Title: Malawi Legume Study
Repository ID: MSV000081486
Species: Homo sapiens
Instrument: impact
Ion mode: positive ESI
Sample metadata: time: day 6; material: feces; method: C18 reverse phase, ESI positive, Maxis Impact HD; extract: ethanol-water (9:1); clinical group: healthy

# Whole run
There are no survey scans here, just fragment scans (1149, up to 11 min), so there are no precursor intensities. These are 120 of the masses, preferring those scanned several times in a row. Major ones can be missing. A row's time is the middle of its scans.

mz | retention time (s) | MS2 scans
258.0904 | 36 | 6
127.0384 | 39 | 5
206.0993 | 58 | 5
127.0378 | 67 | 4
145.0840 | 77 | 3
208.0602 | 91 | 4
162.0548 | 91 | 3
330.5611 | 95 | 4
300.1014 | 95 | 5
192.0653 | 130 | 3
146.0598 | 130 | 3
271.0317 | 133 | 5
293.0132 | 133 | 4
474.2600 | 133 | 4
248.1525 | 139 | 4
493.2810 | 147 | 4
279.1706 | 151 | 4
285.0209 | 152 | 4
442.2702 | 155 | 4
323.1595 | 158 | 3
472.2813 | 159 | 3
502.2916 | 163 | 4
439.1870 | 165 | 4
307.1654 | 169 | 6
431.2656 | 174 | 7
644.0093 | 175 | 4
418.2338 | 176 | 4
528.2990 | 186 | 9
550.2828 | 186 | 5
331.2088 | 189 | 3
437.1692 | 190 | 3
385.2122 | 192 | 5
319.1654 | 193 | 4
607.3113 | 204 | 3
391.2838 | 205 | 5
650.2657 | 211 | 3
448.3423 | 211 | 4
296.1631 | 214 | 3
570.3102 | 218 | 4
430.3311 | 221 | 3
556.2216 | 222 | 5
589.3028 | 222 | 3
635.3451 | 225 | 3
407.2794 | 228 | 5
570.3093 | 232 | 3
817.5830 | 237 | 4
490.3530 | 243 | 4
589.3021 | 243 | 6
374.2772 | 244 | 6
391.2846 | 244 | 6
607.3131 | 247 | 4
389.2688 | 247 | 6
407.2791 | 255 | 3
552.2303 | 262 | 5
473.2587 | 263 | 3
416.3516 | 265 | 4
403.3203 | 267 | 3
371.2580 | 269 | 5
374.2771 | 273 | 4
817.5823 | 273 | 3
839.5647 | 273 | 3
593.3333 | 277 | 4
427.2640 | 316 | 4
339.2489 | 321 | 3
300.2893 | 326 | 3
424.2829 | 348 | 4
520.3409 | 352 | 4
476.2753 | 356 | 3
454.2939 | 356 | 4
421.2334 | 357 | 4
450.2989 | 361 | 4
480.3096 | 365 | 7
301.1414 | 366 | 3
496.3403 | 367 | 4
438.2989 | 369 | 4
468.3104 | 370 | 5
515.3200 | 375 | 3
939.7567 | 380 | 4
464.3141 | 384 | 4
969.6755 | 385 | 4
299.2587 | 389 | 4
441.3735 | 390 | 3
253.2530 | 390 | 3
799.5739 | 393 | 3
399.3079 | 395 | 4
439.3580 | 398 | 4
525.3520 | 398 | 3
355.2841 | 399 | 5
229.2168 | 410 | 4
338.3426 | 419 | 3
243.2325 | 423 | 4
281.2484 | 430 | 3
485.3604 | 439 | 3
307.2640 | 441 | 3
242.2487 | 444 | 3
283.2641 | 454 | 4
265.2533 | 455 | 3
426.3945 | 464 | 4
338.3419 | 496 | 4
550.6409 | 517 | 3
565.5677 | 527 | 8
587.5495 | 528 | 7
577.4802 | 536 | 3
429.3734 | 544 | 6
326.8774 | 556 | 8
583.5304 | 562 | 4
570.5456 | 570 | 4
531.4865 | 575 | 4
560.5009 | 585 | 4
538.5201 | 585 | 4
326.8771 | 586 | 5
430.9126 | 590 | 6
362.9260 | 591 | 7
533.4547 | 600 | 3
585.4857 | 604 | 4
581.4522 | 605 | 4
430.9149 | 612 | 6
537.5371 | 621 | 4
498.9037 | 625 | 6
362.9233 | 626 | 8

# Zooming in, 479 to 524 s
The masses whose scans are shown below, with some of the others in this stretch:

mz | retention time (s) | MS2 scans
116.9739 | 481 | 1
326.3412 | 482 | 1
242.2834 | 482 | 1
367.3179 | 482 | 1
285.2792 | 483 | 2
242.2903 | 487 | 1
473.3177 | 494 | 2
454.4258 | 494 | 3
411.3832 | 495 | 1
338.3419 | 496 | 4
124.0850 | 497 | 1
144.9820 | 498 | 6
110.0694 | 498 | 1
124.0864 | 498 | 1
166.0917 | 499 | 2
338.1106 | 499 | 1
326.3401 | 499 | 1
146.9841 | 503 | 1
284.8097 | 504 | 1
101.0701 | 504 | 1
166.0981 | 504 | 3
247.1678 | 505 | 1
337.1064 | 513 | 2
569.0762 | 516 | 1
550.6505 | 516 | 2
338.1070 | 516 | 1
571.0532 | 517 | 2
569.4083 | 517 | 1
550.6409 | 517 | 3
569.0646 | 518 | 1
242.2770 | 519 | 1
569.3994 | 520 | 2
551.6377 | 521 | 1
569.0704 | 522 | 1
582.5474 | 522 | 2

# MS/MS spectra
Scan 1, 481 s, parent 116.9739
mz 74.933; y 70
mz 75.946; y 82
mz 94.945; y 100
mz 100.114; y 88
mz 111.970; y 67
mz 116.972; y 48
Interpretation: Best ion formula, uncertain: C4H2ClO2+. Some main peaks are unassigned, so the spectrum may be mixed.

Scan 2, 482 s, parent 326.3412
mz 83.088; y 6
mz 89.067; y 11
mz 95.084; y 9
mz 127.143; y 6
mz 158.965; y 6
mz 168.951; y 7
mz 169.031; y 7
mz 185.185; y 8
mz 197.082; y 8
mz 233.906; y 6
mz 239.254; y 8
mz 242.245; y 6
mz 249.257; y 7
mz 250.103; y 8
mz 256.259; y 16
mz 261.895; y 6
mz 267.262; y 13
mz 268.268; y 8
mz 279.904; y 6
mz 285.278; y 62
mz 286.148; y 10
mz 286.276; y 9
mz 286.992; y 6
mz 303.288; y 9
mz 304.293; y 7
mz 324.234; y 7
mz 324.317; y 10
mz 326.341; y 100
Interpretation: Best ion formula, uncertain: C21H44NO+. This scan alone may not settle the call. Some main peaks are unassigned, so the spectrum may be mixed.

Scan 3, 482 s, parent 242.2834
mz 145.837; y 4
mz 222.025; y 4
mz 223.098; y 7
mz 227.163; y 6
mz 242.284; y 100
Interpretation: Best ion formula, uncertain: C16H36N+.

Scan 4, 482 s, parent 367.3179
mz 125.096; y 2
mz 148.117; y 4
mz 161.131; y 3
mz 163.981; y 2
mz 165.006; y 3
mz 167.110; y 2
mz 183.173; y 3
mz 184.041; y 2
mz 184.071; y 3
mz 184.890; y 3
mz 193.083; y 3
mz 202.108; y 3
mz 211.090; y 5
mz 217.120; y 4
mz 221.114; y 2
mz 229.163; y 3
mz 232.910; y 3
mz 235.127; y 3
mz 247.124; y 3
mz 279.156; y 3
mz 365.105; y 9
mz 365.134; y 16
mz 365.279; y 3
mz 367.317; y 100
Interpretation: Best ion formula, uncertain: C21H44NaO3+. This scan alone may not settle the call.

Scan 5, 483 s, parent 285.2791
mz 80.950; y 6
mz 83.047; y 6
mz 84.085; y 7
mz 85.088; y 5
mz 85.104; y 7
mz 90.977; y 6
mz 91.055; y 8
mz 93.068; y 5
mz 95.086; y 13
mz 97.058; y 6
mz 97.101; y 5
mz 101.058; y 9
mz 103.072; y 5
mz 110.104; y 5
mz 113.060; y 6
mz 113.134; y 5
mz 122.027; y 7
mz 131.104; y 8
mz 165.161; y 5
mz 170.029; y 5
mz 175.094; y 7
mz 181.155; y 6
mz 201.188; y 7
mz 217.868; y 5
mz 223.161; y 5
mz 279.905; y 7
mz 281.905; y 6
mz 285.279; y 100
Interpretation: Best ion formula, uncertain: C18H37O2+.

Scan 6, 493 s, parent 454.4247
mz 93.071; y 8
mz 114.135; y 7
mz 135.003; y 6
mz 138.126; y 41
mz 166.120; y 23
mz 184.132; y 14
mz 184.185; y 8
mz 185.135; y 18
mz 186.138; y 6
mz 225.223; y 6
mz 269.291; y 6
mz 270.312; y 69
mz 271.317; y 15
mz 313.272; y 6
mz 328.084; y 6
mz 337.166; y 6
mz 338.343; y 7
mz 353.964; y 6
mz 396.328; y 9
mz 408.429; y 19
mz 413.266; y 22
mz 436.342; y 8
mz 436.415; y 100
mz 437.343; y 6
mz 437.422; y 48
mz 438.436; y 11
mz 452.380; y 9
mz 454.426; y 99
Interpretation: Best ion formula, uncertain: C28H56NO3+.

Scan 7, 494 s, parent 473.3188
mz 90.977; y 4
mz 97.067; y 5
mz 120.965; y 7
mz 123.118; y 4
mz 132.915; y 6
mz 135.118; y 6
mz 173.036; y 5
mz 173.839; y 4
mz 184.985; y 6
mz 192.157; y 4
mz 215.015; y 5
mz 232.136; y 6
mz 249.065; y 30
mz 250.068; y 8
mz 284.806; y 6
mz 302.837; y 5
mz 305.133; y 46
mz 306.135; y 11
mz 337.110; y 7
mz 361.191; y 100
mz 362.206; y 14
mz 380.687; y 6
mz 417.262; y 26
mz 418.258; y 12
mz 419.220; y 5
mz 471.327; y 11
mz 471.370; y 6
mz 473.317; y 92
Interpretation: Best ion formula, uncertain: C29H46O3P+. This scan alone may not settle the call.

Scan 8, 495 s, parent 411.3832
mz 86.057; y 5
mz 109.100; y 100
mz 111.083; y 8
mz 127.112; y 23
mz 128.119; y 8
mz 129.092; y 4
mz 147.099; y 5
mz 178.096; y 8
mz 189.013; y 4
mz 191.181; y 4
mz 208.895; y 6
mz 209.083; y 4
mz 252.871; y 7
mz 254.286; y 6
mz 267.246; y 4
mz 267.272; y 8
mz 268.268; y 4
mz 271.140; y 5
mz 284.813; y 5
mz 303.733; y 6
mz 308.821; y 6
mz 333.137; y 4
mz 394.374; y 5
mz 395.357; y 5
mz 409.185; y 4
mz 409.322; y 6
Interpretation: Best ion formula, uncertain: C26H51O3+. (p = 0.89). Likely class: Fatty Acyls.
Ranked candidates for C26H50O3 [M+H]+:
  4-(oxolan-2-yl)butan-2-yl octadecanoate, CCCCCCCCCCCCCCCCCC(=O)OC(C)CCC1CCCO1 0.10
  not listed 0.90
Peak assignments:
  m/z 191.181 C14H23+
  m/z 129.092 C7H13O2+
  m/z 127.112 C8H15O+
  m/z 109.100 C8H13+

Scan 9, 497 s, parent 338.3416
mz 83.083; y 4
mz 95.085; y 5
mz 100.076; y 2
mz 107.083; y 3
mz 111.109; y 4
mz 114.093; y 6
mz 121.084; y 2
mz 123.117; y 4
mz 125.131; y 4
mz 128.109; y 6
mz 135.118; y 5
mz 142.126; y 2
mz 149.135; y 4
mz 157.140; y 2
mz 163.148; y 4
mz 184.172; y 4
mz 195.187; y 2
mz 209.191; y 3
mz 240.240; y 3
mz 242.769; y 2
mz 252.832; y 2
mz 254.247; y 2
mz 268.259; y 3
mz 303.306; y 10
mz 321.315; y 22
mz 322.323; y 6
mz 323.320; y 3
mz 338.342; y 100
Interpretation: Probably FA 22:1 amide, C22H43NO, as [M+H]+. (p = 0.78).
Peak assignments:
  m/z 338.342 C22H44NO+ (precursor)
  m/z 321.315 C22H41O+ (NH3 lost)
  m/z 303.306 C22H39+ (H2O + NH3 lost)
  m/z 254.247 C16H32NO+ (C6H12 lost)
  m/z 209.191 C14H25O+
  m/z 163.148 C12H19+
  m/z 135.118 C10H15+
  m/z 125.131 C9H17+
  m/z 123.117 C9H15+
  m/z 100.076 C5H10NO+
  m/z 95.085 C7H11+

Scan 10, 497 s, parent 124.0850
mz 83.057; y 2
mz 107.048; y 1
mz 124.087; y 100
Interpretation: Best ion formula, uncertain: C6H10N3+.

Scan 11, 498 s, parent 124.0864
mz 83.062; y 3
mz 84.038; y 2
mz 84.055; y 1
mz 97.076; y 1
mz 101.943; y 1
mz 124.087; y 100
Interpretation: Best ion formula, uncertain: C6H10N3+.

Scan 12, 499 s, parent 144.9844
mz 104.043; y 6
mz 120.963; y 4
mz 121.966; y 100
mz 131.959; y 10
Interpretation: Best ion formula, uncertain: C5H2N2NaS+. Some main peaks are unassigned, so the spectrum may be mixed.

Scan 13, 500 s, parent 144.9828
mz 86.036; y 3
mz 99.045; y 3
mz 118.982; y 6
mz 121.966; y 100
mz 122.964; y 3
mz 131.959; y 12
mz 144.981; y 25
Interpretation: Likely inorganic or metal-containing ion. (p = 0.80)

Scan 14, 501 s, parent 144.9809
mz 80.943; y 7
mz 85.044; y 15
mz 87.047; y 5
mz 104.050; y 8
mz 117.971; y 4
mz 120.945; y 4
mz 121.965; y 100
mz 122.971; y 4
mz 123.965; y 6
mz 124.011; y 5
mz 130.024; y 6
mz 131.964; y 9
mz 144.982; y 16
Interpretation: Likely inorganic or metal-containing ion. (p = 0.80)

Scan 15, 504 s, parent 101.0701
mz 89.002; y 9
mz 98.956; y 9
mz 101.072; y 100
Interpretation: Best ion formula, uncertain: C4H9N2O+. This scan alone may not settle the call.

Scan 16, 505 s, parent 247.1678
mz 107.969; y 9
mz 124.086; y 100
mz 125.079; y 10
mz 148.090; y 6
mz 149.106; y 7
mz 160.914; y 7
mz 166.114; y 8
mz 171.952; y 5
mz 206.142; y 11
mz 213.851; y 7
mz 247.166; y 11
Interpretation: Best ion formula, uncertain: C16H23O2+. This scan alone may not settle the call. Some main peaks are unassigned, so the spectrum may be mixed.

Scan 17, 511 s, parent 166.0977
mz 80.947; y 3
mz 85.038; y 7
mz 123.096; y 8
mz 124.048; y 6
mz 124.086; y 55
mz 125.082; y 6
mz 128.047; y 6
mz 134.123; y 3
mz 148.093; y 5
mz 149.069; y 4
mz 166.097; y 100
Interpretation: Tentative formulas, best first: C8H12N3O+, score 0.30. Precursor loses C2H2O to 124.086.

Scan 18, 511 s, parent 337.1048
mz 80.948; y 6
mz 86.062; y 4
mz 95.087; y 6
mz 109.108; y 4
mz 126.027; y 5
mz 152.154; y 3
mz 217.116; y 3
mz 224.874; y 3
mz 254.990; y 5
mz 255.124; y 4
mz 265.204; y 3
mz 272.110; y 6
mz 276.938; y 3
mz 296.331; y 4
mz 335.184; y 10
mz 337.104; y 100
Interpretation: Best ion formula, uncertain: C18H18NaO5+. This scan alone may not settle the call.

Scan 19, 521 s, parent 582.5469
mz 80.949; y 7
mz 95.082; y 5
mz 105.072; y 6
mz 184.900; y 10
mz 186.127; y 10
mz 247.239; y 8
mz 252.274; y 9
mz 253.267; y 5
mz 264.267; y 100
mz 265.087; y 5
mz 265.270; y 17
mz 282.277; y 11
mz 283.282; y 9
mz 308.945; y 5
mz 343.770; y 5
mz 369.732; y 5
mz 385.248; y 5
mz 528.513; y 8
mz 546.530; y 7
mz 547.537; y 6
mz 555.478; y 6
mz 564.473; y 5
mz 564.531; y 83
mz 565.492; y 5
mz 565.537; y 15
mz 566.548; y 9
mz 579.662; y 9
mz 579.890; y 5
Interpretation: A weak lead: Cer 36:1;O3, C36H71NO4, [M+H]+. This scan alone may not settle the call. (p = 0.69).
Peak assignments:
  m/z 564.531 C36H70NO3+ (H2O lost)
  m/z 528.513 C36H66NO+ (3 H2O lost)
  m/z 282.277 C18H36NO+
  m/z 264.267 C18H34N+
  m/z 186.127 C13H16N+

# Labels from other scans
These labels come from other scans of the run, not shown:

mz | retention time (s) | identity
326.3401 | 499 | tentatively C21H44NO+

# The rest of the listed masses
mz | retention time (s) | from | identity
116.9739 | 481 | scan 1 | tentatively C4H2ClO2+ (the spectrum may be mixed)
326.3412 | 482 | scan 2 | tentatively C21H44NO+ (the spectrum may be mixed)
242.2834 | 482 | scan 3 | tentatively C16H36N+
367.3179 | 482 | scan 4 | tentatively C21H44NaO3+
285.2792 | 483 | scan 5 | tentatively C18H37O2+
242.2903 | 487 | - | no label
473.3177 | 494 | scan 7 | tentatively C29H46O3P+
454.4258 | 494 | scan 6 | tentatively C28H56NO3+
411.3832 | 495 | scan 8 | tentatively C26H51O3+
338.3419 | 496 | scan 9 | likely FA 22:1 amide, C22H43NO [M+H]+, usually a lab contaminant
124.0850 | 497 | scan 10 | tentatively C6H10N3+
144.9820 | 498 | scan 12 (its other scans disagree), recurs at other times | tentatively C5H2N2NaS+ (the spectrum may be mixed) (perhaps background, or a peak's tail)
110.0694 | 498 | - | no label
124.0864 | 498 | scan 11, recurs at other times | tentatively C6H10N3+ (perhaps background, or a peak's tail)
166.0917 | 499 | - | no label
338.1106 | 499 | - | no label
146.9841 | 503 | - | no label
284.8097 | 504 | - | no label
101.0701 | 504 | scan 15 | tentatively C4H9N2O+
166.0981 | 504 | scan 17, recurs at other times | no label (perhaps background, or a peak's tail)
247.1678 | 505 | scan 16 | tentatively C16H23O2+ (the spectrum may be mixed)
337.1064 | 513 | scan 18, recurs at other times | tentatively C18H18NaO5+ (perhaps background, or a peak's tail)
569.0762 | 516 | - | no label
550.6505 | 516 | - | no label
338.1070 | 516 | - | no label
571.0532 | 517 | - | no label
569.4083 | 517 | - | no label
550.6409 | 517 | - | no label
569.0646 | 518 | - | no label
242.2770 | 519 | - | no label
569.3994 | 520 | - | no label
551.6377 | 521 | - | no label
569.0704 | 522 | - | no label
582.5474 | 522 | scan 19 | tentatively Cer 36:1;O3, C36H71NO4 [M+H]+